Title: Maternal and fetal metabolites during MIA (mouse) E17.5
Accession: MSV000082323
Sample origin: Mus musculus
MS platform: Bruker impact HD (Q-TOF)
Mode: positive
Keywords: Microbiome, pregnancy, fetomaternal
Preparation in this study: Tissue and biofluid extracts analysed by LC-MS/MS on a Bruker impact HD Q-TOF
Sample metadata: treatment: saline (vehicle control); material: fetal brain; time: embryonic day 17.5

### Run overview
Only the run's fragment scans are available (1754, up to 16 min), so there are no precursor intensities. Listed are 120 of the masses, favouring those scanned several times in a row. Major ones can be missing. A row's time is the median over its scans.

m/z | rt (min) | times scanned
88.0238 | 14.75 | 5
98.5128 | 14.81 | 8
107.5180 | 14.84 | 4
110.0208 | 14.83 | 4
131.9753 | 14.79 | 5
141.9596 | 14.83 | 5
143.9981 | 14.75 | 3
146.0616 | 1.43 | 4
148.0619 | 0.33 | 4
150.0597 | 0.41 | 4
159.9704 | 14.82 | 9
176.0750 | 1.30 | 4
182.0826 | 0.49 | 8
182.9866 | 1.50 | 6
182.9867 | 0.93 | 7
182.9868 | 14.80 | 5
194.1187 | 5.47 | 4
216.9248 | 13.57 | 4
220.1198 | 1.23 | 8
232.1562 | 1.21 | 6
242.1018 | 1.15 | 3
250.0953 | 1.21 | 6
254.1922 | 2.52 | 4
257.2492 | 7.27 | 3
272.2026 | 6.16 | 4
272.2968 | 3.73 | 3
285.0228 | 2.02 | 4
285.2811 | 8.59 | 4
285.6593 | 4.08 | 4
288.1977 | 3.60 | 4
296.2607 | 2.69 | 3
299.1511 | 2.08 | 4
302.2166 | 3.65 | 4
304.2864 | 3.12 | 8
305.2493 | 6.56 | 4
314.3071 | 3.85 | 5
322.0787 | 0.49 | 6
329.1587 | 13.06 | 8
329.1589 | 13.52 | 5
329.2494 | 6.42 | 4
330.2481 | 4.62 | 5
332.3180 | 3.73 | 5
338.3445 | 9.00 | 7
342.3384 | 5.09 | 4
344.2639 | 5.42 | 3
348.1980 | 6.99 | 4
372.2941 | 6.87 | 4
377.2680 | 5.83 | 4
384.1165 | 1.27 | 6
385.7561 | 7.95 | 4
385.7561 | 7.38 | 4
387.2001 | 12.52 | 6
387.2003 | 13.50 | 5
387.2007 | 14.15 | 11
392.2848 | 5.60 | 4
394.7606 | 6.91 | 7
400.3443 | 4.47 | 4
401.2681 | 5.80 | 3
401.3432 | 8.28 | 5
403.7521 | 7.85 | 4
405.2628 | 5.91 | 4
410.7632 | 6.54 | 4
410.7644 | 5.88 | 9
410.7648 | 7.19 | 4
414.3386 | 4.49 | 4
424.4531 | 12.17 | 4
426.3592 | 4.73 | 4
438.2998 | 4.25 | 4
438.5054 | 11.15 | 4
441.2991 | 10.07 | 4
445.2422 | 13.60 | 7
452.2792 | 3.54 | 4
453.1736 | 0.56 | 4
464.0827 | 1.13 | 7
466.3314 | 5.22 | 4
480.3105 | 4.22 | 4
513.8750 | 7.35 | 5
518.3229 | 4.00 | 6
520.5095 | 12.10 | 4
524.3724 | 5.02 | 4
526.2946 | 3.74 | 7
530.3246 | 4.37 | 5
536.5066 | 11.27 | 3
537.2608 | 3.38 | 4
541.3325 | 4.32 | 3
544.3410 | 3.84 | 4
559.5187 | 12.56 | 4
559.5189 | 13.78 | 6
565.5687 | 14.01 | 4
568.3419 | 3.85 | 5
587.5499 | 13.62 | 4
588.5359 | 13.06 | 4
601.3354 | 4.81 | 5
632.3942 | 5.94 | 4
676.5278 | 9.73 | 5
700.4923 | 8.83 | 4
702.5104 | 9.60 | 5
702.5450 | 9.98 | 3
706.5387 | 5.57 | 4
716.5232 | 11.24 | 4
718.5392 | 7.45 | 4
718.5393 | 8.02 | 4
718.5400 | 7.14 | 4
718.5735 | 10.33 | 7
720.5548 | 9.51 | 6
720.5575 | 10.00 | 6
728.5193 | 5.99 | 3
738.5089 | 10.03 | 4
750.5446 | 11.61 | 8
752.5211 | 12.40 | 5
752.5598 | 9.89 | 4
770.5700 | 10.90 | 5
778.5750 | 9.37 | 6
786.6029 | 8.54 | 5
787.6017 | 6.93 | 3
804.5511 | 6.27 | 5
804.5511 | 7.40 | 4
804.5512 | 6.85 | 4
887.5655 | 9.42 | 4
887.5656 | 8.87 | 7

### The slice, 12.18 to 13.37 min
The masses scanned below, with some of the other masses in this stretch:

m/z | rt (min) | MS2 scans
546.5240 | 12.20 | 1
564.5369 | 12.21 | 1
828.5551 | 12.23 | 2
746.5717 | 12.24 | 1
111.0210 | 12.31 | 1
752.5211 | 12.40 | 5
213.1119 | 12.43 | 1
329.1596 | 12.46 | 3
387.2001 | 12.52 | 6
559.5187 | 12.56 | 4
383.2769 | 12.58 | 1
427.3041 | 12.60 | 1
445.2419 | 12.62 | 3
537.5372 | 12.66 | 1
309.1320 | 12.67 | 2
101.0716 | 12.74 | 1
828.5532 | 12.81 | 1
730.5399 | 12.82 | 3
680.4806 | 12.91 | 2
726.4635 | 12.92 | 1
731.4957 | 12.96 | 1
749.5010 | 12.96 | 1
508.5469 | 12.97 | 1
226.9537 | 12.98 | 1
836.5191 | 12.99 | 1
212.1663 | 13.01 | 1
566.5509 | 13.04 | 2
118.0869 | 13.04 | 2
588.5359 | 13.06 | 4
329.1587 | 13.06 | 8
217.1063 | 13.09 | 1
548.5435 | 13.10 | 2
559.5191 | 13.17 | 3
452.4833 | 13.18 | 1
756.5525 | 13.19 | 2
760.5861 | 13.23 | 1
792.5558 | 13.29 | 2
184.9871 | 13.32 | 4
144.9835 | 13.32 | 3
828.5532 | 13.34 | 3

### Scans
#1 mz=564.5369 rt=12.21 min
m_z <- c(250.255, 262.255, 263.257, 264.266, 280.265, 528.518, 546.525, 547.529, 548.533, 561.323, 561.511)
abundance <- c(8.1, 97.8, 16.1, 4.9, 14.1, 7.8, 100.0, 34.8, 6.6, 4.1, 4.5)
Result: C36H70NO3+; most likely C36H69NO3 as [M+H]+. No structure assigned. Confidence 1.00. Likely class: Sphingolipids.
Fragment ions: 546.525 = C36H68NO2+ (H2O lost); 528.518 = C36H66NO+ (2 H2O lost); 280.265 = C18H34NO+; 262.255 = C18H32N+; 250.255 = C17H32N+

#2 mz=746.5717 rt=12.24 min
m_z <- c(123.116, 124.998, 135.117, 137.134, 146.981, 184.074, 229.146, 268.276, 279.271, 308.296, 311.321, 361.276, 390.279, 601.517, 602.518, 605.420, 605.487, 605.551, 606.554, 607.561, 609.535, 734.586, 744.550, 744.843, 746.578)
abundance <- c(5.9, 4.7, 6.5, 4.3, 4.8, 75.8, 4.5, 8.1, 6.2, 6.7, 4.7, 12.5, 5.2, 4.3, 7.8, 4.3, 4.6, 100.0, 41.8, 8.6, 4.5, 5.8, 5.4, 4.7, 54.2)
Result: Ion formula C41H81NO8P+; adduct and structure open. Confidence 0.99. Likely class: Glycerophospholipids.
Fragment ions: 746.578 = precursor; 605.551 = C39H73O4+ (C2H8NO4P lost); 605.420 = C32H62O8P+ (C9H19N lost); 602.518 = C38H68NO4+; 361.276 = C23H37O3+; 308.296 = C20H38NO+; 279.271 = C19H35O+; 229.146 = C12H21O4+; 184.074 = C5H15NO4P+; 137.134 = C10H17+; 135.117 = C10H15+

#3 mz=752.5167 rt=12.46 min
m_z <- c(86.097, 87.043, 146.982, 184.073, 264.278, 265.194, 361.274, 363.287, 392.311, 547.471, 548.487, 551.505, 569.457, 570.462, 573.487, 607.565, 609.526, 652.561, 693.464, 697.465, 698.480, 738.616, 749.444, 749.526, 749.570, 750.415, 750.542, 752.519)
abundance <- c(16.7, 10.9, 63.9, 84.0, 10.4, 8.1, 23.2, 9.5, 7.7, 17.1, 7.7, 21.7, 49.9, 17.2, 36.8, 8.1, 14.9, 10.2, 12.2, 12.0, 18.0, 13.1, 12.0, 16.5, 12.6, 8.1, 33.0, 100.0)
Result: Fragments with one fitting formula: 87.043 C4H7O2+, 86.097 C5H12N+. Formula: undetermined. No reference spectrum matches.

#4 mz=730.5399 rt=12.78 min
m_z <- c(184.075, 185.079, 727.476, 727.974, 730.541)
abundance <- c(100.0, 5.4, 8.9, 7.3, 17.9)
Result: Lipid: PC 32:2 (C40H76NO8P, [M+H]+). Sum composition; the individual chains are not resolved.
Fragment ions: 730.541 = precursor; 184.075 = C5H15NO4P+

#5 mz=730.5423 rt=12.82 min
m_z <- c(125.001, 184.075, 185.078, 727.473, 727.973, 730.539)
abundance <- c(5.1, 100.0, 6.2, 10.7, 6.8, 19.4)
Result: Lipid: PC 32:2 (C40H76NO8P, [M+H]+).
Fragment ions: 730.539 = precursor; 184.075 = C5H15NO4P+; 125.001 = C2H6O4P+

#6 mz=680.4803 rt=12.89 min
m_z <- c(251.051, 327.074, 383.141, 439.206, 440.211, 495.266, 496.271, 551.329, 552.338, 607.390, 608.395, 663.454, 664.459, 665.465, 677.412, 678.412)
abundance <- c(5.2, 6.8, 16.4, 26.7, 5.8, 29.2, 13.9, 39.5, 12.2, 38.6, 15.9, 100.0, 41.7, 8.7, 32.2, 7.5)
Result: Ion formula C42H67NO4P+; adduct and structure open. Confidence 0.91. Likely class: Organic phosphoric acids and derivatives.
Fragment ions: 663.454 = C42H64O4P+ (NH3 lost); 607.390 = C38H56O4P+ (C4H11N lost); 551.329 = C34H48O4P+ (C8H19N lost); 495.266 = C30H40O4P+ (C12H27N lost); 439.206 = C26H32O4P+; 383.141 = C22H24O4P+

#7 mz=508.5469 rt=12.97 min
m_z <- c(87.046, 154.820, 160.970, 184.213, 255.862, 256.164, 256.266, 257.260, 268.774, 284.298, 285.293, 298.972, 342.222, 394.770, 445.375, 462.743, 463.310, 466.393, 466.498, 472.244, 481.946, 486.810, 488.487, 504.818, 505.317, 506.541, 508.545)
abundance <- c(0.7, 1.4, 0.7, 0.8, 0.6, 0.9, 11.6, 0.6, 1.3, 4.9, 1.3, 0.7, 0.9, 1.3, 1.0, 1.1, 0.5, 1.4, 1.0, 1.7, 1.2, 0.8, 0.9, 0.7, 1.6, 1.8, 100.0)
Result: Ion formula probably C34H70NO+. Confidence 0.72.
Fragment ions: 508.545 = precursor; 466.498 = C31H64NO+ (C3H6 lost); 284.298 = C18H38NO+; 256.266 = C16H34NO+
Possible structures for C34H69NO [M+H]+ (probability): N-octadecylhexadecanamide, CCCCCCCCCCCCCCCCCCNC(=O)CCCCCCCCCCCCCCC (0.21); N-hexadecyloctadecan-1-imine oxide, CCCCCCCCCCCCCCCCCC=[N+]([O-])CCCCCCCCCCCCCCCC (0.08); N-hexadecyloctadecanamide, CCCCCCCCCCCCCCCCCC(=O)NCCCCCCCCCCCCCCCC (0.06); N-octadecan-9-ylhexadecanamide, CCCCCCCCCCCCCCCC(=O)NC(CCCCCCCC)CCCCCCCCC (0.05); not listed (0.60)

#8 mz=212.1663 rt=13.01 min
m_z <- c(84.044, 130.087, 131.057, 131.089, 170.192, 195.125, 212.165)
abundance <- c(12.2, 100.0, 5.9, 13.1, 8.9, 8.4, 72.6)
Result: C12H22NO2+; most likely C12H21NO2 as [M+H]+. No structure assigned. Confidence 0.83.
Fragment ions: 212.165 = precursor; 130.087 = C6H12NO2+ (C6H10 lost); 84.044 = C4H6NO+ (C8H16O lost)

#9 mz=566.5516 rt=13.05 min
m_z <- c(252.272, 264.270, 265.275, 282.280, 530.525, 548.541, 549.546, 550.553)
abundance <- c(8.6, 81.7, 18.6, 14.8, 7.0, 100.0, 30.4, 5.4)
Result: The fragments point to ceramide: Cer 18:1;O2/18:0, C36H71NO3, [M+H]+.
Fragment ions: 548.541 = C36H70NO2+ (H2O lost); 282.280 = C18H36NO+; 264.270 = C18H34N+; 252.272 = C17H34N+

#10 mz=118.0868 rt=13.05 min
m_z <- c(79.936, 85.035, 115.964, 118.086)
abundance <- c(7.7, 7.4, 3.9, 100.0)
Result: Ion formula probably C5H12NO2+.

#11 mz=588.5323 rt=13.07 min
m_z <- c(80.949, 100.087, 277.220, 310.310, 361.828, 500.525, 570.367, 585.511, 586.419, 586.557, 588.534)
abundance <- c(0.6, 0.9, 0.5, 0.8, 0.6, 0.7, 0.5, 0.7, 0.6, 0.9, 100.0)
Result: Appears at about the same time as scan 9, and together they fit one molecule, C36H71NO3, as [M+H]+ there and [M+Na]+ here. That would make the ion C36H71NNaO3+.

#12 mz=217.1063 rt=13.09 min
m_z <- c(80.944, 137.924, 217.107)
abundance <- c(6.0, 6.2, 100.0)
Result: Likely inorganic or metal-containing ion. This scan alone may not settle the call. Confidence 0.78.

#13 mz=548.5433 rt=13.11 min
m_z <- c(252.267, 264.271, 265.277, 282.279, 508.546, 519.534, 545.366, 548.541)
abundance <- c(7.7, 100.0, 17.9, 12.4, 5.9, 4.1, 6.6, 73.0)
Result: Appears at about the same time as scan 9, and the two masses fit one molecule, C36H71NO3, as [M+H]+ there and [M+H-H2O]+ here. That would make the ion C36H70NO2+.
Fragment ions: 548.541 = precursor; 282.279 = C18H36NO+; 264.271 = C18H34N+

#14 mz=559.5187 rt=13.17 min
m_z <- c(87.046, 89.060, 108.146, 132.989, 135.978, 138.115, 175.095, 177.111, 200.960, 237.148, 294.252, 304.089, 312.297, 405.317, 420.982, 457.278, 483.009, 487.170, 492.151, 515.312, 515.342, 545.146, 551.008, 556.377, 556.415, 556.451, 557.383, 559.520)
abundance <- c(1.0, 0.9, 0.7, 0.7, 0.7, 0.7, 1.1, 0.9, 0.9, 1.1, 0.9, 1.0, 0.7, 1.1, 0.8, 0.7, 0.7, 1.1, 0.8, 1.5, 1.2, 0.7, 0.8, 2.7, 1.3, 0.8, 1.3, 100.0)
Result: Fragments with one fitting formula: 89.060 C4H9O2+, 87.046 C4H7O2+. Commonly read as 89.060 (polyethylene glycol unit), though other structures fit. Formula: undetermined. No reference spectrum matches.

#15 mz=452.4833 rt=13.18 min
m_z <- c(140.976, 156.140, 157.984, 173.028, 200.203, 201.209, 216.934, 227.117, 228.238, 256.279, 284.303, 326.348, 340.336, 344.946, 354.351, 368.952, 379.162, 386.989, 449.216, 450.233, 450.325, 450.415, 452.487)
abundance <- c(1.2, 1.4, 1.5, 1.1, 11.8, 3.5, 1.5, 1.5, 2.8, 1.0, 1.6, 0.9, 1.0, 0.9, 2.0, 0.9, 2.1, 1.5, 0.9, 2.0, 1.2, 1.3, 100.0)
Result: [M+H]+ of C30H61NO; a weak lead is N-octadecyldodecanamide, CCCCCCCCCCCCCCCCCCNC(=O)CCCCCCCCCCC or something close to it.

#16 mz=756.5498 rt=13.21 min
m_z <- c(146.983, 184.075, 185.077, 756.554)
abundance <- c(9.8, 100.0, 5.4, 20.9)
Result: C42H79NO8P+; most likely C42H78NO8P as [M+H]+. No structure assigned. This scan alone may not settle the call. Confidence 0.82.
Fragment ions: 756.554 = precursor; 184.075 = C5H15NO4P+

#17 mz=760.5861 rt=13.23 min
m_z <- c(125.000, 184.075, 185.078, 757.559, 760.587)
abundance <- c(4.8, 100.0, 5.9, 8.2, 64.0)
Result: Lipid: PC 34:1 (C42H82NO8P, [M+H]+).
Fragment ions: 760.587 = precursor; 184.075 = C5H15NO4P+; 125.000 = C2H6O4P+

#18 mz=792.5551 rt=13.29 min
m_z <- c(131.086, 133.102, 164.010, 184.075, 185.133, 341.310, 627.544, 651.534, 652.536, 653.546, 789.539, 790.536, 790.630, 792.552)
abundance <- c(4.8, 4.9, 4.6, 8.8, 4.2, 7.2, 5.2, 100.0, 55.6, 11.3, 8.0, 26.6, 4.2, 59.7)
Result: Ion formula C45H79NO8P+; adduct and structure open.

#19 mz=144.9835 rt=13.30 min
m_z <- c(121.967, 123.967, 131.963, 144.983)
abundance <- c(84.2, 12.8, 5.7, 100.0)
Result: Likely inorganic or metal-containing ion. Confidence 0.80.

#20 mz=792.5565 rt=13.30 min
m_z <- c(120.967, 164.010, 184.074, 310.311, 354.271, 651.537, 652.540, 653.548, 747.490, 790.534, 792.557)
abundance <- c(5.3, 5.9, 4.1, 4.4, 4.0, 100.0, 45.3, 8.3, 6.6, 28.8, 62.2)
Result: Lipid: PE 40:6 (C45H78NO8P, [M+H]+).
Fragment ions: 792.557 = precursor; 310.311 = C20H40NO+

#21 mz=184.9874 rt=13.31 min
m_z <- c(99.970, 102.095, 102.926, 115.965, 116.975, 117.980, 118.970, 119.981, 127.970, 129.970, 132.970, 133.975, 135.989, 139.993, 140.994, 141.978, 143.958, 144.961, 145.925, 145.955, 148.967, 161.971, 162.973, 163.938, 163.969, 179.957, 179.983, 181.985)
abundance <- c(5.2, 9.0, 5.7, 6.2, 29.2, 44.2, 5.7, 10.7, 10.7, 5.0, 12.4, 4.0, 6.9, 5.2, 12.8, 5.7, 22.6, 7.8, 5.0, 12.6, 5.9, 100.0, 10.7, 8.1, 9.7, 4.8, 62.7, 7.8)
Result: Likely inorganic or metal-containing ion. Confidence 0.80.

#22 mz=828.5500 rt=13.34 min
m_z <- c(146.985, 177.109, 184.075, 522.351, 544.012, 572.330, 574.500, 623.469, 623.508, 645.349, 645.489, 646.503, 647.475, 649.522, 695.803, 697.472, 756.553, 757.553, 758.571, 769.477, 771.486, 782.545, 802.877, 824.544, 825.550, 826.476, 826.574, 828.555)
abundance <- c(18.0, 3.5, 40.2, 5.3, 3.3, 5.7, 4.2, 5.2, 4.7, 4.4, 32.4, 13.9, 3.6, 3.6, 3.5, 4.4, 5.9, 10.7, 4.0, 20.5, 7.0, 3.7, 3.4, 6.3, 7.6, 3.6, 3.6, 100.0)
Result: Ion formula probably C46H80NNaO8P+. Confidence 0.58.
Fragment ions: 828.555 = precursor; 782.545 = C45H78NNaO6P+ (CH2O2 lost); 769.477 = C43H71NaO8P+ (C3H9N lost); 146.985 = C4H4O4P+

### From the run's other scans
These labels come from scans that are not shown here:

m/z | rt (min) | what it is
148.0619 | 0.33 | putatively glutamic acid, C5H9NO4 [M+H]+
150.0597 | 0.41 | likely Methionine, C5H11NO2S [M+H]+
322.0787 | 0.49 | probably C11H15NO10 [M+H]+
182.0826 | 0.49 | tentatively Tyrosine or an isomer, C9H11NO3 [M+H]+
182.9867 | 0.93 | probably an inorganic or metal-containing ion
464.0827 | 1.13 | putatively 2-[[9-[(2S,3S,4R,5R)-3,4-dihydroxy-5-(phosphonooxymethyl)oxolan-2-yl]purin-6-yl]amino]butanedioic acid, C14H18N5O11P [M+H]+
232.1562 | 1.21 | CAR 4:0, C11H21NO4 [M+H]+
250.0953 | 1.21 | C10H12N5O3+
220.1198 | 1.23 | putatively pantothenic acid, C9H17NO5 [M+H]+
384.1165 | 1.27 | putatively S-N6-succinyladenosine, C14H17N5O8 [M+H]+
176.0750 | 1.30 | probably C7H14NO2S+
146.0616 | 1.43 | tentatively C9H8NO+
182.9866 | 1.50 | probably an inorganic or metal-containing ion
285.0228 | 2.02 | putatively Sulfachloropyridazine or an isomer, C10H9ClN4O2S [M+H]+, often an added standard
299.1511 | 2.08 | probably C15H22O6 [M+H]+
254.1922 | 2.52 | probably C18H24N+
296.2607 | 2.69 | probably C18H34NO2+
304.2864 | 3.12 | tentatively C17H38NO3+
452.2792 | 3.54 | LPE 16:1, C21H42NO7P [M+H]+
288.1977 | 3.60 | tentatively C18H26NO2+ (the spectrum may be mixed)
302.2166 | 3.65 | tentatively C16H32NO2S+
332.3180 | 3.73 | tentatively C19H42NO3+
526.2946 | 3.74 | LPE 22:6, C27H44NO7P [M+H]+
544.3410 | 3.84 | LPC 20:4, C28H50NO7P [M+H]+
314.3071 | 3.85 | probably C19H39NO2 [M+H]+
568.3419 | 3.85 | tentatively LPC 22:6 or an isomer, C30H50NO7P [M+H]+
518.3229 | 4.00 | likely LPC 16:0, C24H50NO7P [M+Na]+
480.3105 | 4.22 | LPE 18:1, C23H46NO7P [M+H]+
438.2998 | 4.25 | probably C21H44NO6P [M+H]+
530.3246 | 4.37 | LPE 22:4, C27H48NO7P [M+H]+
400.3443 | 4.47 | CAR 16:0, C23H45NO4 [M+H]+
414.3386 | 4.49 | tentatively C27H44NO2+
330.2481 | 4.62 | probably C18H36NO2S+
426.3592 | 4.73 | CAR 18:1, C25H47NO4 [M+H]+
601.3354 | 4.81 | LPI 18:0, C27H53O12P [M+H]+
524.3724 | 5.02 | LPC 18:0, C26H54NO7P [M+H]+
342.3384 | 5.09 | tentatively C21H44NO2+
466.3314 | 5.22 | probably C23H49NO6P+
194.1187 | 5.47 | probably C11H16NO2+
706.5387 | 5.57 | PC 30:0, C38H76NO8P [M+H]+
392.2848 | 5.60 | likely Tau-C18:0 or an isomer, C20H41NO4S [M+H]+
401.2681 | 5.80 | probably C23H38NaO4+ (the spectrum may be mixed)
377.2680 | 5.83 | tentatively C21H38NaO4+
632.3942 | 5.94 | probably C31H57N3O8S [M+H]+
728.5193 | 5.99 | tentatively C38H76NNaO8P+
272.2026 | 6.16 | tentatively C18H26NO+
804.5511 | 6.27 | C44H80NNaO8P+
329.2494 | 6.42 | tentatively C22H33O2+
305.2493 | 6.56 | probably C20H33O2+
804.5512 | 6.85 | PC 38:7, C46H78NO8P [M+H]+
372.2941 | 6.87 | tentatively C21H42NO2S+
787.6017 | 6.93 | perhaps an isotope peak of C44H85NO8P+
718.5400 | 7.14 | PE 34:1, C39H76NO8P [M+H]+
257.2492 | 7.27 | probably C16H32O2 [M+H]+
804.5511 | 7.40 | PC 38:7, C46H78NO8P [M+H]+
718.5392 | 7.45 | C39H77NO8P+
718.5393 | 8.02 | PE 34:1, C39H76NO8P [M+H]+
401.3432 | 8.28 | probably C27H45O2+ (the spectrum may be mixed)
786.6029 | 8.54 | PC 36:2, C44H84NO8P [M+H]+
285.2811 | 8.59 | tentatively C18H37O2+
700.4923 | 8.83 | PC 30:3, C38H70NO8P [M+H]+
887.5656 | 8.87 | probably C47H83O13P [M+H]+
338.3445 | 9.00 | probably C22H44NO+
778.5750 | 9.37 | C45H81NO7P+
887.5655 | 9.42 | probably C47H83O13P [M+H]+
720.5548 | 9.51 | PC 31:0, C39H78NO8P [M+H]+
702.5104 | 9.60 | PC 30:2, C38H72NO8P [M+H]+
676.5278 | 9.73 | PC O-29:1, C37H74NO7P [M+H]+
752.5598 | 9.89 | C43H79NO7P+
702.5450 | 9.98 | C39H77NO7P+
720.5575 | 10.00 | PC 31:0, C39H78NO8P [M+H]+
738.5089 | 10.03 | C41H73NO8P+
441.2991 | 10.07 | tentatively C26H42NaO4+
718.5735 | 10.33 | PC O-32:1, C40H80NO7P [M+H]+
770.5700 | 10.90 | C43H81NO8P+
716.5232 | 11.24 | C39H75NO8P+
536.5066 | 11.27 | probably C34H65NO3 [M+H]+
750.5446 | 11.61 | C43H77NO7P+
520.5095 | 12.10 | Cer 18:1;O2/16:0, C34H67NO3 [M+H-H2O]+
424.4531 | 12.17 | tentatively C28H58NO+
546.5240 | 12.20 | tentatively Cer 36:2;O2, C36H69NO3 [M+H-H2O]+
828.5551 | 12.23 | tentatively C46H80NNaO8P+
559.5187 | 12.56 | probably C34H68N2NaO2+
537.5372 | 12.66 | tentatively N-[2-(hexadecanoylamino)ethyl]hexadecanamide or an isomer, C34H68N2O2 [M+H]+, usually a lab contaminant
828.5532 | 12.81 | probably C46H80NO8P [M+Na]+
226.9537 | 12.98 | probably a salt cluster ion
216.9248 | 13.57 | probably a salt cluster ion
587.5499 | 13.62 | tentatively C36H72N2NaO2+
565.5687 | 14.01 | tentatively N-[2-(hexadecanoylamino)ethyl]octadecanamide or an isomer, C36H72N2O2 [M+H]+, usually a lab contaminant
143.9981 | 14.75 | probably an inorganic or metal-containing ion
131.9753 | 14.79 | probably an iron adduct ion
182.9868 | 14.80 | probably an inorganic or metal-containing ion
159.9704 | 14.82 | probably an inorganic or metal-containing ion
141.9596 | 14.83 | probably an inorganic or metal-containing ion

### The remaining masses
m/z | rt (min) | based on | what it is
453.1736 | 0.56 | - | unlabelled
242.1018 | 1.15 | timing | probably [M+Na]+ of the molecule that gives 220.1198 (putatively pantothenic acid)
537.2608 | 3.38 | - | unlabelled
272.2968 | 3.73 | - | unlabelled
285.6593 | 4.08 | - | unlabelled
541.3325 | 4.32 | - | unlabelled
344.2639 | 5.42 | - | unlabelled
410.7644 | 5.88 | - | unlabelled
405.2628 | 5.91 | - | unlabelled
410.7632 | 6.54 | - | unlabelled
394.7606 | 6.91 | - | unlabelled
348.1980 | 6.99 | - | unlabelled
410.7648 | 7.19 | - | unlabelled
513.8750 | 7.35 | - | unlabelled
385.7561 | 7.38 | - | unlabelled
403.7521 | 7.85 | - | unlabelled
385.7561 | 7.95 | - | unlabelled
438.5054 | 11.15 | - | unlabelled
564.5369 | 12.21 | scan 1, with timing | probably [M+H]+ of the molecule that gives 546.5240 (tentatively Cer 36:2;O2)
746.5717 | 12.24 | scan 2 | C41H81NO8P+
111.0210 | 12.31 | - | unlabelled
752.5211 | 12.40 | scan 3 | unlabelled
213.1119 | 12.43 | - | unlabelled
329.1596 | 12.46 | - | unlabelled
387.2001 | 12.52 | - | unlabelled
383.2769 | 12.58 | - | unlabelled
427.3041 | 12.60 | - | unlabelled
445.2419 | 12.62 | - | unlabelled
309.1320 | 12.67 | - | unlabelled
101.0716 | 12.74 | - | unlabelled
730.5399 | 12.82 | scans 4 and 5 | PC 32:2, C40H76NO8P [M+H]+
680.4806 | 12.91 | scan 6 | C42H67NO4P+
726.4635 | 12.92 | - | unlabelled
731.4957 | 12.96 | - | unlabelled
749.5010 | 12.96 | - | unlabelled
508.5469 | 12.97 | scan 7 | tentatively C34H70NO+
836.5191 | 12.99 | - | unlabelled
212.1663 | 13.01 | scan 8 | probably C12H21NO2 [M+H]+
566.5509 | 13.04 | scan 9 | Cer 18:1;O2/18:0, C36H71NO3 [M+H]+
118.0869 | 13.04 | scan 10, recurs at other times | tentatively C5H12NO2+ (perhaps background, or a peak's tail)
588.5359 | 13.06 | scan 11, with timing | probably [M+Na]+ of the molecule that gives 566.5509 (Cer 18:1;O2/18:0)
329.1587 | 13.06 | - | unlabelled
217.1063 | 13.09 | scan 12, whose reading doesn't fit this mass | unlabelled
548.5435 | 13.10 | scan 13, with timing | probably [M+H-H2O]+ of the molecule that gives 566.5509 (Cer 18:1;O2/18:0)
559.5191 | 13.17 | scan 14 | unlabelled
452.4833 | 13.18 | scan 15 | tentatively N-octadecyldodecanamide or an isomer, C30H61NO [M+H]+, usually a lab contaminant
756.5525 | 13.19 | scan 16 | probably C42H78NO8P [M+H]+
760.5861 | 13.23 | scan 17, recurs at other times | PC 34:1, C42H82NO8P [M+H]+ (perhaps background, or a peak's tail)
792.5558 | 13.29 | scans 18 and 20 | PE 40:6, C45H78NO8P [M+H]+
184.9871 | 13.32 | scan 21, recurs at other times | probably an inorganic or metal-containing ion (perhaps background, or a peak's tail)
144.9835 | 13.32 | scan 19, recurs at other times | probably an inorganic or metal-containing ion (perhaps background, or a peak's tail)
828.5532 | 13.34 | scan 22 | tentatively C46H80NNaO8P+
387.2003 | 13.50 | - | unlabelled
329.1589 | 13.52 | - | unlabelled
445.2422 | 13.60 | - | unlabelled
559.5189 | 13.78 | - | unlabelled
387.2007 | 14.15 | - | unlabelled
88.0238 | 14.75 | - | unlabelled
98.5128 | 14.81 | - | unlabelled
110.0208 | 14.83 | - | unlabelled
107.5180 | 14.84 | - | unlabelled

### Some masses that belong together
- At 1.23 min, 2 masses probably come from one molecule, putatively pantothenic acid (C9H17NO5): 220.1198 [M+H]+ and 242.1018 [M+Na]+.
- At 12.20 min, 2 masses probably come from one molecule, tentatively Cer 36:2;O2 (C36H69NO3): 546.5240 [M+H-H2O]+ and 564.5369 [M+H]+.
- At 13.04 min, 3 masses probably come from one molecule, Cer 18:1;O2/18:0 (C36H71NO3): 566.5509 [M+H]+, 588.5359 [M+Na]+ and 548.5435 [M+H-H2O]+.